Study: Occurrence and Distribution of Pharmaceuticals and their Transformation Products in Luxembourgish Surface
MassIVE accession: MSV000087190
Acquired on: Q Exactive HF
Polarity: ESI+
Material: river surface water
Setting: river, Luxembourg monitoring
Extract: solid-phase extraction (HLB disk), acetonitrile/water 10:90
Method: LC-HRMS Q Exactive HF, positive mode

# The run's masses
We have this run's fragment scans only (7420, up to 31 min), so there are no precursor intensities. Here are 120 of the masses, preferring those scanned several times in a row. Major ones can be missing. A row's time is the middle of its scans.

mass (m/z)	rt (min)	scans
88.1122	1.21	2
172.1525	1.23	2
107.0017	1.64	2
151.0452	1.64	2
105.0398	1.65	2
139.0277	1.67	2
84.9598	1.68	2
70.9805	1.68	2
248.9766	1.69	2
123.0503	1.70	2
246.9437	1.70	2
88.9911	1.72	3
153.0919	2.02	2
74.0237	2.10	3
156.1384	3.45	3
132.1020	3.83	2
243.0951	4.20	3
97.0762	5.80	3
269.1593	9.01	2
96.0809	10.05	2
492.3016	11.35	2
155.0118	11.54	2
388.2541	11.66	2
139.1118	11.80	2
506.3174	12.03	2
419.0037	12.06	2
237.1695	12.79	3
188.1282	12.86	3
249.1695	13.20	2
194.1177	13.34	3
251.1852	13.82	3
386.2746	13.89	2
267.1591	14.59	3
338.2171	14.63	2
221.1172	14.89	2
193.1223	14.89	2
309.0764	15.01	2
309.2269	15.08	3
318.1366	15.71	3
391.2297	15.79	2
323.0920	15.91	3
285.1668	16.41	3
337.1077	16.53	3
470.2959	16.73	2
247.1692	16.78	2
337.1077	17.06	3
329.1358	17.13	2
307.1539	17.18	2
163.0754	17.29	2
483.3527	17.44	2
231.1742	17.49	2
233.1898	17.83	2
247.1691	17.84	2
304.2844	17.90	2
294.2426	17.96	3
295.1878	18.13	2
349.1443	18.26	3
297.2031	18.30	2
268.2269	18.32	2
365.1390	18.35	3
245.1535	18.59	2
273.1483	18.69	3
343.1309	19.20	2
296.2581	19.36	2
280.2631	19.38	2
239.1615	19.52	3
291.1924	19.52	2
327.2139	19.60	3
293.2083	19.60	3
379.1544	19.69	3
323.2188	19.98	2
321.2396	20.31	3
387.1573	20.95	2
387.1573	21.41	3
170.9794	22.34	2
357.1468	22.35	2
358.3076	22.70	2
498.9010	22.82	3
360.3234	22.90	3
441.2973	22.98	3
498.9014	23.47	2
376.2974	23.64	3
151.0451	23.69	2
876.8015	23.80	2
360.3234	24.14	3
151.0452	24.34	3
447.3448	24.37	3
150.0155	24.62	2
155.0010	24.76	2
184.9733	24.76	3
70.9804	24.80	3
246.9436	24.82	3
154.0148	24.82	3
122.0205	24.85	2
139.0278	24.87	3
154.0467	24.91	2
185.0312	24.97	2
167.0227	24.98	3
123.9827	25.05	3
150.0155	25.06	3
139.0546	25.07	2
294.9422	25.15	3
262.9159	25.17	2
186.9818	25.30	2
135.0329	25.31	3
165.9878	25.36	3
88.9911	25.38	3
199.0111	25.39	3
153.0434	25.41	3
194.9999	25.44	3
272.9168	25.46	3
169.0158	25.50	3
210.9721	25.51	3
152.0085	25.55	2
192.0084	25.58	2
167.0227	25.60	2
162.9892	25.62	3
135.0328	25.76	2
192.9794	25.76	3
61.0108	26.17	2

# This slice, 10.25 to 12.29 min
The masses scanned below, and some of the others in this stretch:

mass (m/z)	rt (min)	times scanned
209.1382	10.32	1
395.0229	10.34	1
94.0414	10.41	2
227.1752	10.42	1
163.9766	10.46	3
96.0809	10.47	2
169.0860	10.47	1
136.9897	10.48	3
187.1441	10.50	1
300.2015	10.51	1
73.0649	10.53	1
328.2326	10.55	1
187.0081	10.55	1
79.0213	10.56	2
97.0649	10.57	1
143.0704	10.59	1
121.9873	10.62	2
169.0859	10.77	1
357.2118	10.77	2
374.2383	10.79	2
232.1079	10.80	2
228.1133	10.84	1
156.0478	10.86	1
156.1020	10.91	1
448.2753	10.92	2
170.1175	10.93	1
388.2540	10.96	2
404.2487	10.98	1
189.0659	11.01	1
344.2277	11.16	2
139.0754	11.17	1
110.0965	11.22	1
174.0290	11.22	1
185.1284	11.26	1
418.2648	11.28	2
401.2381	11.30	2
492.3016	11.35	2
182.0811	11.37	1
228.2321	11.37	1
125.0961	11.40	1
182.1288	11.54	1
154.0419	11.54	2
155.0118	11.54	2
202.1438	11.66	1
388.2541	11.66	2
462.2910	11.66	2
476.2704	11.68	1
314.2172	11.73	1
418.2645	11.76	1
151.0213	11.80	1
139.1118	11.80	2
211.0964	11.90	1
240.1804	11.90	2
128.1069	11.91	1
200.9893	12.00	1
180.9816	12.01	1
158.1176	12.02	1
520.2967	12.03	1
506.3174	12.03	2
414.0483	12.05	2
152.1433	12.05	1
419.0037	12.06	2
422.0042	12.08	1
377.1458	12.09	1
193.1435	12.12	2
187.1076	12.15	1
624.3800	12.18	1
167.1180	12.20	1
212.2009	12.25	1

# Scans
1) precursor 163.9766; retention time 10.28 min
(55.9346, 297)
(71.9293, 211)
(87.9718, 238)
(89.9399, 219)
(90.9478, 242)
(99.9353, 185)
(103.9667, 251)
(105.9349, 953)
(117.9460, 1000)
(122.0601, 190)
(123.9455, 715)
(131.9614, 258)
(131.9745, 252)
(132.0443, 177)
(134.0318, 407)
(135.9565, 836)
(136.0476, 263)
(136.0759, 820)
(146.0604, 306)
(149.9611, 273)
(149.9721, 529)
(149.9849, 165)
Likely inorganic or metal-containing ion. Estimated probability 0.80.

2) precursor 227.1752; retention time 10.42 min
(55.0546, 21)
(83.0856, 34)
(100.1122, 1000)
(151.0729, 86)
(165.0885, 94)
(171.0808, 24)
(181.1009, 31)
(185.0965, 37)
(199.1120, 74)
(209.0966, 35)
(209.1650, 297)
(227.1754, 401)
Tentatively 1,8-diazacyclotetradecane-2,7-dione, O=C1CCCCC(=O)NCCCCCCN1 (C12H22N2O2, [M+H]+). Estimated probability 0.61.
Assigned peaks:
  100.1122 = C6H14N+ (C6H9NO2 lost)
  209.1650 = C12H21N2O+ (H2O lost)
  227.1754 = precursor
Possible structures for C12H22N2O2 [M+H]+ (probability):
  1,8-diazacyclotetradecane-2,7-dione, O=C1CCCCC(=O)NCCCCCCN1: 61%
  something else: 39%

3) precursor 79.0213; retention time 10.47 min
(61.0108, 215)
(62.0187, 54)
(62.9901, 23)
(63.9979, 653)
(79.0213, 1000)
[M+H]+ of C2H6OS: Dimethyl sulfoxide, C[S+](C)[O-]. Estimated probability 0.90.
Assigned peaks:
  61.0108 = C2H5S+ (H2O lost)
  79.0213 = precursor
Possible structures for C2H6OS [M+H]+ (probability):
  Dimethyl sulfoxide, C[S+](C)[O-]: 90%
  something else: 10%

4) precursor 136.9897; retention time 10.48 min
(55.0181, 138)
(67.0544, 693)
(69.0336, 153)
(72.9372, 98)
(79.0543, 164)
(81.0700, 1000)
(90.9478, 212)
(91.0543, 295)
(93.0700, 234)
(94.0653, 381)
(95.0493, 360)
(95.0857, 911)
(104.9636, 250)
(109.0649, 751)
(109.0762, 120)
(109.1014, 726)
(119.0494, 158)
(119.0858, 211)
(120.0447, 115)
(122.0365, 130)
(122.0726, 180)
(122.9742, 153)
Losses from the precursor: CH4O to 104.9636, C2H6O to 90.9478. Low-mass fragments fit 55.0181 C3H3O+. No formula scored well. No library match.

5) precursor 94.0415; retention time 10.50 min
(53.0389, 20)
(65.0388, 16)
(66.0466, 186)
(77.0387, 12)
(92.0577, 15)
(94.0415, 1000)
Losses from the precursor: CO to 66.0466. Low-mass fragments fit 77.0387 C6H5+, 65.0388 C5H5+, 53.0389 C4H5+. No formula scored well. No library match.

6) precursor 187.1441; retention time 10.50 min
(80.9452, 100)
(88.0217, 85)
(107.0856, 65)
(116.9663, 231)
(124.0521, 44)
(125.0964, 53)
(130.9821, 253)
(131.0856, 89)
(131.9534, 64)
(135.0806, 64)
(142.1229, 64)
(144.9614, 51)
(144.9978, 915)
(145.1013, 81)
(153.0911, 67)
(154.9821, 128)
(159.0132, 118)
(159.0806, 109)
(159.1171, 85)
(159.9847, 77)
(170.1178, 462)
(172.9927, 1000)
C9H19N2O2+; most likely C9H18N2O2 as [M+H]+. No structure assigned. Much of the strong signal is not assigned to this ion.

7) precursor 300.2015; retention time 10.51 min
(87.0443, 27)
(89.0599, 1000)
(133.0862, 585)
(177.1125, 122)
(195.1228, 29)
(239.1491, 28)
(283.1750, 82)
Likely Hexaethylene glycol, OCCOCCOCCOCCOCCOCCO (C12H26O7, [M+NH4]+). Estimated probability 0.80. Class: Organooxygen compounds.
Assigned peaks:
  89.0599 = C4H9O2+ from *CCOCCO
  133.0862 = C6H13O3+ from *CCOCCOCCO
  283.1750 = C12H27O7+ (NH3 lost)
Possible structures for C12H26O7 [M+NH4]+ (probability):
  Hexaethylene glycol, OCCOCCOCCOCCOCCOCCO: 80%
  something else: 20%

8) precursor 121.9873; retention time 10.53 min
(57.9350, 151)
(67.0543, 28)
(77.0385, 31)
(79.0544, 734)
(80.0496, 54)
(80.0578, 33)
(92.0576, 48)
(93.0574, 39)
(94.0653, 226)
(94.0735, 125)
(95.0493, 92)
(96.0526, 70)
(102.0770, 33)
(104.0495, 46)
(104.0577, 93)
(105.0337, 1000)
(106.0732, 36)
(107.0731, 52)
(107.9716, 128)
No formula scored well. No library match.

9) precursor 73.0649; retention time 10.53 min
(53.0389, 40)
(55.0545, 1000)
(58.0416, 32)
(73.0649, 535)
C4H9O+; most likely C4H8O as [M+H]+. No structure assigned. Estimated probability 0.95. Class: Organooxygen compounds.
Assigned peaks:
  55.0545 = C4H7+ (H2O lost)
  73.0649 = precursor
Possible structures for C4H8O [M+H]+ (probability):
  Butanone, CCC(C)=O: 47%
  2-methylpropanal, CC(C)C=O: 11%
  something else: 42%

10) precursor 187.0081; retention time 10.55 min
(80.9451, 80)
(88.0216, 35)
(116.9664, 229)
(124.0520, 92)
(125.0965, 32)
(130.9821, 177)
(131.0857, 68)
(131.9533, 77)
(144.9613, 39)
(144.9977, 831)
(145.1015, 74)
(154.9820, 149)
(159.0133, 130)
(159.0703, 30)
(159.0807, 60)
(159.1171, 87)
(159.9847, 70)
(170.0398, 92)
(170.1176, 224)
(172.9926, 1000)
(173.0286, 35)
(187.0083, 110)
Losses from the precursor: CO to 159.0133, CH4O to 154.9820, C2H2O to 144.9977. No formula scored well. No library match.

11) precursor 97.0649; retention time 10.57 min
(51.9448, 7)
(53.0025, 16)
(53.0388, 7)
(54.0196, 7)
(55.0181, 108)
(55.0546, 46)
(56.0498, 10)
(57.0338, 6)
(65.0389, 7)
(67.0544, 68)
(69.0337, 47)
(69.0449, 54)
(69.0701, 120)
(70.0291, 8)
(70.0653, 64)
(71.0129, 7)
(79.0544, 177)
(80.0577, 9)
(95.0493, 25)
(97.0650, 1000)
Losses from the precursor: H2O to 79.0544, CO to 69.0701, CH2O to 67.0544, C3H6 to 55.0181. Low-mass fragments fit 95.0493 C6H7O+, 79.0544 C6H7+, 69.0701 C5H9+, 69.0449 C3H5N2+, 69.0337 C4H5O+, 67.0544 C5H7+, 56.0498 C3H6N+, 55.0546 C4H7+, 55.0181 C3H3O+. No formula scored well. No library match.

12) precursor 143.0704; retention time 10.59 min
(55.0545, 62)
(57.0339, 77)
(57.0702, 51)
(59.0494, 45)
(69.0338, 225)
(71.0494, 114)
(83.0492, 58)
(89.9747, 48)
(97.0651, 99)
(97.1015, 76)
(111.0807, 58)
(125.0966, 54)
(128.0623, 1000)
Ion formula C7H11O3+; adduct and structure open.

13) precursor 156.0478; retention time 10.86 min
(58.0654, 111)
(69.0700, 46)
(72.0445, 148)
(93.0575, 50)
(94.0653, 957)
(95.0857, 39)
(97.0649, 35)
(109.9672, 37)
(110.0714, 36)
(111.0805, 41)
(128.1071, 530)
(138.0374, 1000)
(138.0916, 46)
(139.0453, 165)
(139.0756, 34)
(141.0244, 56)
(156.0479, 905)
C7H10NOS+; most likely C7H9NOS as [M+H]+. No structure assigned. Estimated probability 0.88.
Assigned peaks:
  58.0654 = C3H8N+ (C4H2OS lost)
  69.0700 = C5H9+ (C2HNOS lost)
  72.0445 = C3H6NO+ (C4H4S lost)
  94.0653 = C6H8N+ (CH2OS lost)
  138.0374 = C7H8NS+ (H2O lost)
  139.0453 = C7H9NS+•
  156.0479 = precursor
Possible structures for C7H9NOS [M+H]+ (probability):
  N-(2-methylsulfanylphenyl)hydroxylamine, CSc1ccccc1NO: 34%
  2-methylsulfinylaniline, CS(=O)c1ccccc1N: 4%
  something else: 62%

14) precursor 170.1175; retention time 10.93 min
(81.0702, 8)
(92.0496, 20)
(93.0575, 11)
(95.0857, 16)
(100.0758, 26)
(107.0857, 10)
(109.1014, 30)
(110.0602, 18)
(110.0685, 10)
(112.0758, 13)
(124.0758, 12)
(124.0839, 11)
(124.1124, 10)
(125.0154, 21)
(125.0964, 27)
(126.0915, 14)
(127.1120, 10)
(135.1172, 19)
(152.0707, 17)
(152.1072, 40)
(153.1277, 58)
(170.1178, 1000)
C9H16NO2+; most likely C9H15NO2 as [M+H]+. No structure assigned. Estimated probability 0.81.
Assigned peaks:
  81.0702 = C6H9+ (C3H7NO2 lost)
  92.0496 = C6H6N+
  93.0575 = C6H7N+•
  95.0857 = C7H11+ (C2H5NO2 lost)
  100.0758 = C5H10NO+ (C4H6O lost)
  107.0857 = C8H11+ (CH5NO2 lost)
  109.1014 = C8H13+ (CH3NO2 lost)
  110.0602 = C6H8NO+ (C3H8O lost)
  112.0758 = C6H10NO+ (C3H6O lost)
  124.0758 = C7H10NO+ (C2H6O lost)
  124.1124 = C8H14N+ (CH2O2 lost)
  125.0964 = C8H13O+ (CH3NO lost)
  126.0915 = C7H12NO+ (C2H4O lost)
  127.1120 = C8H15O+ (HNCO lost)
  152.1072 = C9H14NO+ (H2O lost)
  170.1178 = precursor

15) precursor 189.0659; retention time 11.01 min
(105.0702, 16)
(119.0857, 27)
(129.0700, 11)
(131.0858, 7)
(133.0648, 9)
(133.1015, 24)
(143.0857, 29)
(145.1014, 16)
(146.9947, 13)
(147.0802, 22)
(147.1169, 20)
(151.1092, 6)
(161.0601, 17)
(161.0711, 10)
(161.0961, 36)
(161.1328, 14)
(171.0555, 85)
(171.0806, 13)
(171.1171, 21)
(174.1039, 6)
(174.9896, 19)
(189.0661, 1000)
Ion formula probably C10H9N2O2+.

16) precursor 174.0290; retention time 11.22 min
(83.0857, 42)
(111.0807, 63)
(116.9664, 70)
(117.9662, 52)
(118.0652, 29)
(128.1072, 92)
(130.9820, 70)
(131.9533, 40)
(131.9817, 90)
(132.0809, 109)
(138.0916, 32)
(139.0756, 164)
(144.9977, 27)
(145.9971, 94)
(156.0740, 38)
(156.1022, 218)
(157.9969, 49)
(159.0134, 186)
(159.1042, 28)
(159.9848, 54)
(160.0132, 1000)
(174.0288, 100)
No formula scored well. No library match.

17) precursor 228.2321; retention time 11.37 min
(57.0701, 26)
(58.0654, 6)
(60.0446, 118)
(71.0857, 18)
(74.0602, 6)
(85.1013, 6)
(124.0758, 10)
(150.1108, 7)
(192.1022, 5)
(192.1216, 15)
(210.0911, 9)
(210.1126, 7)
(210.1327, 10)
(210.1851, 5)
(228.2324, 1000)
C14H30NO+; most likely C14H29NO as [M+H]+. No structure assigned. Estimated probability 0.89.
Assigned peaks:
  57.0701 = C4H9+ (C10H21NO lost)
  58.0654 = C3H8N+ (C11H22O lost)
  60.0446 = C2H6NO+ (C12H24 lost)
  71.0857 = C5H11+ (C9H19NO lost)
  74.0602 = C3H8NO+ (C11H22 lost)
  85.1013 = C6H13+ (C8H17NO lost)
  228.2324 = precursor
Possible structures for C14H29NO [M+H]+ (probability):
  N-dodecylacetamide, CCCCCCCCCCCCNC(C)=O: 28%
  something else: 72%

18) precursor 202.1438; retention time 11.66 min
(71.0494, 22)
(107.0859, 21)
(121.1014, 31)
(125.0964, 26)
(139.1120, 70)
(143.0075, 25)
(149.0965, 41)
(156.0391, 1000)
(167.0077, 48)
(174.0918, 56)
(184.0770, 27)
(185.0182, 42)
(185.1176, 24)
Ion formula probably C10H20NO3+. Much of the strong signal is not assigned to this ion.

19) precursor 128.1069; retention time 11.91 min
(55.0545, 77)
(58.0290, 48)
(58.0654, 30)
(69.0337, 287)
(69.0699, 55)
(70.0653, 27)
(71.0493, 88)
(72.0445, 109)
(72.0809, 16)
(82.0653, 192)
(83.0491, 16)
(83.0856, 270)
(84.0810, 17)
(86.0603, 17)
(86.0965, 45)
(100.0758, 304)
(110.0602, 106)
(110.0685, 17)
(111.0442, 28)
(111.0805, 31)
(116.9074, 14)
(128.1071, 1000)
C7H14NO+; most likely C7H13NO as [M+H]+. No structure assigned. Estimated probability 0.82.
Assigned peaks:
  55.0545 = C4H7+ (C3H7NO lost)
  58.0290 = C2H4NO+ (C5H10 lost)
  58.0654 = C3H8N+ (C4H6O lost)
  69.0337 = C4H5O+ (C3H9N lost)
  69.0699 = C5H9+ (C2H5NO lost)
  70.0653 = C4H8N+ (C3H6O lost)
  71.0493 = C4H7O+ (C3H7N lost)
  72.0445 = C3H6NO+ (C4H8 lost)
  72.0809 = C4H10N+ (C3H4O lost)
  82.0653 = C5H8N+ (C2H6O lost)
  83.0491 = C5H7O+ (C2H7N lost)
  83.0856 = C6H11+ (CH3NO lost)
  84.0810 = C5H10N+ (C2H4O lost)
  86.0603 = C4H8NO+ (C3H6 lost)
  86.0965 = C5H12N+ (C2H2O lost)
  100.0758 = C5H10NO+ (C2H4 lost)
  111.0805 = C7H11O+ (NH3 lost)
  128.1071 = precursor

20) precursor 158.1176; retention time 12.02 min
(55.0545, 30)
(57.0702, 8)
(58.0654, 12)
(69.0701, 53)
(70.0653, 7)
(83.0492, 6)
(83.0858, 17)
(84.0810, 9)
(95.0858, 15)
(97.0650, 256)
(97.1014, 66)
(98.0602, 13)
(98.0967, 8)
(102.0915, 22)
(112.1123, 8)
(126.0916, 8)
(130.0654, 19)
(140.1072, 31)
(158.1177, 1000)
C8H16NO2+; most likely C8H15NO2 as [M+H]+. No structure assigned. Estimated probability 0.71.
Assigned peaks:
  55.0545 = C4H7+ (C4H9NO2 lost)
  58.0654 = C3H8N+ (C5H8O2 lost)
  69.0701 = C5H9+ (C3H7NO2 lost)
  83.0858 = C6H11+ (C2H5NO2 lost)
  95.0858 = C7H11+ (CH5NO2 lost)
  97.0650 = C6H9O+ (C2H7NO lost)
  97.1014 = C7H13+ (CH3NO2 lost)
  98.0602 = C5H8NO+ (C3H8O lost)
  102.0915 = C5H12NO+ (C3H4O lost)
  140.1072 = C8H14NO+ (H2O lost)
  158.1177 = precursor

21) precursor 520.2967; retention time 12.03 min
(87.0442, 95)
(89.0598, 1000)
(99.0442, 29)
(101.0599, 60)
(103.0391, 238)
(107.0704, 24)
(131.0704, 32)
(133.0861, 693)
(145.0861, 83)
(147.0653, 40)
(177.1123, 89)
C21H46NO13+; most likely C21H42O13 as [M+NH4]+. No structure assigned. Estimated probability 0.97.
Assigned peaks:
  87.0442 = C4H7O2+
  89.0598 = C4H9O2+
  101.0599 = C5H9O2+
  103.0391 = C4H7O3+
  133.0861 = C6H13O3+
  145.0861 = C7H13O3+
  177.1123 = C8H17O4+

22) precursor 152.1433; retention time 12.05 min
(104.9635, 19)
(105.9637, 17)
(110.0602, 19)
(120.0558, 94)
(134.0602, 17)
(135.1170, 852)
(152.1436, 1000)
Ion formula C10H18N+; adduct and structure open. Estimated probability 1.00.
Assigned peaks:
  135.1170 = C10H15+ (NH3 lost)
  152.1436 = precursor

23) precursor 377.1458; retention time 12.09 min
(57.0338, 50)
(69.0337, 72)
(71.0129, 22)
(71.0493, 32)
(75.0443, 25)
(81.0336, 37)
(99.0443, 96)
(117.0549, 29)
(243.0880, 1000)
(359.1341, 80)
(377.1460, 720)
Riboflavin, C17H20N4O6, [M+H]+, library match (level 2). SMILES Cc1cc2nc3c(=O)[nH]c(=O)nc-3n(CC(O)C(O)C(O)CO)c2cc1C.
Assigned peaks:
  57.0338 = C3H5O+
  69.0337 = C4H5O+
  71.0129 = C3H3O2+
  71.0493 = C4H7O+
  75.0443 = C3H7O2+
  81.0336 = C5H5O+
  99.0443 = C5H7O2+
  117.0549 = C5H9O3+
  243.0880 = C12H11N4O2+ from *n1c2nc(=O)[nH]c(=O)c-2nc2cc(C)c(C)cc21
  359.1341 = C17H19N4O5+ (H2O lost)
  377.1460 = precursor

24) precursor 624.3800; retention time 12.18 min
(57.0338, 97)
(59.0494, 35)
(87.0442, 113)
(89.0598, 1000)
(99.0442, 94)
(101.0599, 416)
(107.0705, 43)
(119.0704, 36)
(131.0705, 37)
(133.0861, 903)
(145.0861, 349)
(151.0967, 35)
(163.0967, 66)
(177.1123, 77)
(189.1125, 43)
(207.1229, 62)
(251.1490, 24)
C26H58NO15+; most likely C26H54O15 as [M+NH4]+. No structure assigned. Estimated probability 0.96.
Assigned peaks:
  57.0338 = C3H5O+
  87.0442 = C4H7O2+
  89.0598 = C4H9O2+
  99.0442 = C5H7O2+
  101.0599 = C5H9O2+
  107.0705 = C4H11O3+
  133.0861 = C6H13O3+
  145.0861 = C7H13O3+
  163.0967 = C7H15O4+
  177.1123 = C8H17O4+
  189.1125 = C9H17O4+
  207.1229 = C9H19O5+

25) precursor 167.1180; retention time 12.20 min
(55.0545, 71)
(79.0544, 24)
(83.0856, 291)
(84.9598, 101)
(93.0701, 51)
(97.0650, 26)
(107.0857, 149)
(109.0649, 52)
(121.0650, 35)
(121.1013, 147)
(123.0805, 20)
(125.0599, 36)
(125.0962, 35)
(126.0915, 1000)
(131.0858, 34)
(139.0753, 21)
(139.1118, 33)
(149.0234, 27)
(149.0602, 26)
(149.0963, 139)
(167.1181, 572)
Ion formula C9H15N2O+; adduct and structure open. Estimated probability 1.00.
Assigned peaks:
  55.0545 = C4H7+ (C5H8N2O lost)
  83.0856 = C6H11+ (C3H4N2O lost)
  93.0701 = C7H9+ (C2H6N2O lost)
  107.0857 = C8H11+ (CH4N2O lost)
  109.0649 = C7H9O+ (C2H6N2 lost)
  126.0915 = C7H12NO+ (C2H3N lost)
  167.1181 = precursor

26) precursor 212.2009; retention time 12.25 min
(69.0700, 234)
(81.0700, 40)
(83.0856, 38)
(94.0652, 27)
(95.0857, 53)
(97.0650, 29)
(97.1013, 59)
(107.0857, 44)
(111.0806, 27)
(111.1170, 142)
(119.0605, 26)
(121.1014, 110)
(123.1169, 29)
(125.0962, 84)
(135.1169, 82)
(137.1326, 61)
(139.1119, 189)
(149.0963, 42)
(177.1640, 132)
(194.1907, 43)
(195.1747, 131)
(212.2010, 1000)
Ion formula C13H26NO+; adduct and structure open. Estimated probability 0.99.
Assigned peaks:
  69.0700 = C5H9+ (C8H17NO lost)
  81.0700 = C6H9+ (C7H17NO lost)
  83.0856 = C6H11+ (C7H15NO lost)
  94.0652 = C6H8N+
  95.0857 = C7H11+ (C6H15NO lost)
  97.0650 = C6H9O+ (C7H17N lost)
  97.1013 = C7H13+ (C6H13NO lost)
  107.0857 = C8H11+
  111.0806 = C7H11O+ (C6H15N lost)
  111.1170 = C8H15+ (C5H11NO lost)
  123.1169 = C9H15+ (C4H11NO lost)
  125.0962 = C8H13O+ (C5H13N lost)
  135.1169 = C10H15+
  137.1326 = C10H17+ (C3H9NO lost)
  139.1119 = C9H15O+ (C4H11N lost)
  177.1640 = C13H21+ (H2O + NH3 lost)
  194.1907 = C13H24N+ (H2O lost)
  195.1747 = C13H23O+ (NH3 lost)
  212.2010 = precursor

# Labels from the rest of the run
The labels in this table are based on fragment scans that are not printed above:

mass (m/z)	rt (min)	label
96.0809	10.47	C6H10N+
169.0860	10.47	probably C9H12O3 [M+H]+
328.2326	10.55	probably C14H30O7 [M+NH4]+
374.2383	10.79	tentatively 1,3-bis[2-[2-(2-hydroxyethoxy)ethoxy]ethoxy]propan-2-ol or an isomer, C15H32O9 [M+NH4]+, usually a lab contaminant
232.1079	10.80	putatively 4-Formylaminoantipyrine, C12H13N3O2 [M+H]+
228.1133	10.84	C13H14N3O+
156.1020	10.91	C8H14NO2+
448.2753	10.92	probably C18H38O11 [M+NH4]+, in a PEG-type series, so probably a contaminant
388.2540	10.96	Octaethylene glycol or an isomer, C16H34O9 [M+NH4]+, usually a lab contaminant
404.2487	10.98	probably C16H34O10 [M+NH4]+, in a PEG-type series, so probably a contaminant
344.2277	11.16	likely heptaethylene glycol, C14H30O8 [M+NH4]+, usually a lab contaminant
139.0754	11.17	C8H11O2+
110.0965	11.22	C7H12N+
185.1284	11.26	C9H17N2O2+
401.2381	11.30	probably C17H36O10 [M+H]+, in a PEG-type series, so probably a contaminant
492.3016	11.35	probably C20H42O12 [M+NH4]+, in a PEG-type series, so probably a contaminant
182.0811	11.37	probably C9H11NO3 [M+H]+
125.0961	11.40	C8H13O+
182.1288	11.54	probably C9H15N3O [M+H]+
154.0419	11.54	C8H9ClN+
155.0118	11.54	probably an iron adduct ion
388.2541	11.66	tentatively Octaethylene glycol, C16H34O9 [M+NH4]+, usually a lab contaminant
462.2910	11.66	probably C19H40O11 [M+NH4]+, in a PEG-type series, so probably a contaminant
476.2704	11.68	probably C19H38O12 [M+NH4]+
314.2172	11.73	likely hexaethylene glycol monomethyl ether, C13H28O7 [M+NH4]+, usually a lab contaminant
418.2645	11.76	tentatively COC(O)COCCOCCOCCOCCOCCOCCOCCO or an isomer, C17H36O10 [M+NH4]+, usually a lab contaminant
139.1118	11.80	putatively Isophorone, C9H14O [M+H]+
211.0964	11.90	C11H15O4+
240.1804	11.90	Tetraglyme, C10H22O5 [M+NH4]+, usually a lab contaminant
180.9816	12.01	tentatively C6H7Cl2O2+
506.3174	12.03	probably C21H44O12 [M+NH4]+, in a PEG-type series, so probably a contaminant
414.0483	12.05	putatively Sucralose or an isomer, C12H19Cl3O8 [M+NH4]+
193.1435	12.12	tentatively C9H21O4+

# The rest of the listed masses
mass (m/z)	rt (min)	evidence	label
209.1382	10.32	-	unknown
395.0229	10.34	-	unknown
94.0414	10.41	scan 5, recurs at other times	unknown (perhaps background, or a peak's tail)
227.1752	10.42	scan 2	tentatively 1,8-diazacyclotetradecane-2,7-dione, C12H22N2O2 [M+H]+, usually a lab contaminant
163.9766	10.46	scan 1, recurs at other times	probably an inorganic or metal-containing ion (perhaps background, or a peak's tail)
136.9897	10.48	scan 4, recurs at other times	unknown (perhaps background, or a peak's tail)
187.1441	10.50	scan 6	probably C9H18N2O2 [M+H]+ (the spectrum may be mixed)
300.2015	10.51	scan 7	likely Hexaethylene glycol, C12H26O7 [M+NH4]+, usually a lab contaminant
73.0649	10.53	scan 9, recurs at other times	probably C4H8O [M+H]+ (perhaps background, or a peak's tail)
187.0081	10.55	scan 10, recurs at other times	unknown (perhaps background, or a peak's tail)
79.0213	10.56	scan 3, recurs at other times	Dimethyl sulfoxide, C2H6OS [M+H]+, usually a lab contaminant (perhaps background, or a peak's tail)
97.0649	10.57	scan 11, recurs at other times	unknown (perhaps background, or a peak's tail)
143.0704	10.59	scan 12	probably C7H11O3+
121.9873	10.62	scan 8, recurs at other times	unknown (perhaps background, or a peak's tail)
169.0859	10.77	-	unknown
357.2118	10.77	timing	probably [M+H]+ of the molecule that gives 374.2383 (C15H32O9), usually a lab contaminant
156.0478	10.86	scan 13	probably C7H9NOS [M+H]+
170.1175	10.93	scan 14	probably C9H15NO2 [M+H]+
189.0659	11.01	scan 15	tentatively C10H9N2O2+
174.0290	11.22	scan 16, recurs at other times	unknown (perhaps background, or a peak's tail)
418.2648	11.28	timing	probably [M+NH4]+ of the molecule that gives 401.2381 (C17H36O10), in a PEG-type series, so probably a contaminant
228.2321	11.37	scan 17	probably C14H29NO [M+H]+
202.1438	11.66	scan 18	tentatively C10H20NO3+ (the spectrum may be mixed)
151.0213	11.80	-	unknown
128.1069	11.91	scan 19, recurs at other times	probably C7H13NO [M+H]+ (perhaps background, or a peak's tail)
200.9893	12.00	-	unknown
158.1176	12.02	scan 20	probably C8H15NO2 [M+H]+
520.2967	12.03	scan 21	probably C21H42O13 [M+NH4]+
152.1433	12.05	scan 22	C10H18N+
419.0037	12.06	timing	probably [M+Na]+ of the molecule that gives 414.0483 (putatively Sucralose or an isomer)
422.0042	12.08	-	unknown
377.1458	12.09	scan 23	putatively Riboflavin, C17H20N4O6 [M+H]+
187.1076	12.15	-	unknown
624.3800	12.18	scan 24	probably C26H54O15 [M+NH4]+, in a PEG-type series, so probably a contaminant
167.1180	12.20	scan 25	C9H15N2O+
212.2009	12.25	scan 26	C13H26NO+

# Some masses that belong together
- At 10.79 min, 2 masses probably come from one molecule, tentatively 1,3-bis[2-[2-(2-hydroxyethoxy)ethoxy]ethoxy]propan-2-ol or an isomer (C15H32O9), usually a lab contaminant: 374.2383 [M+NH4]+ and 357.2118 [M+H]+.
- At 11.30 min, 2 masses probably come from one molecule, C17H36O10, in a PEG-type series, so probably a contaminant: 401.2381 [M+H]+ and 418.2648 [M+NH4]+.
- At 12.05 min, 2 masses probably come from one molecule, putatively Sucralose or an isomer (C12H19Cl3O8): 414.0483 [M+NH4]+ and 419.0037 [M+Na]+.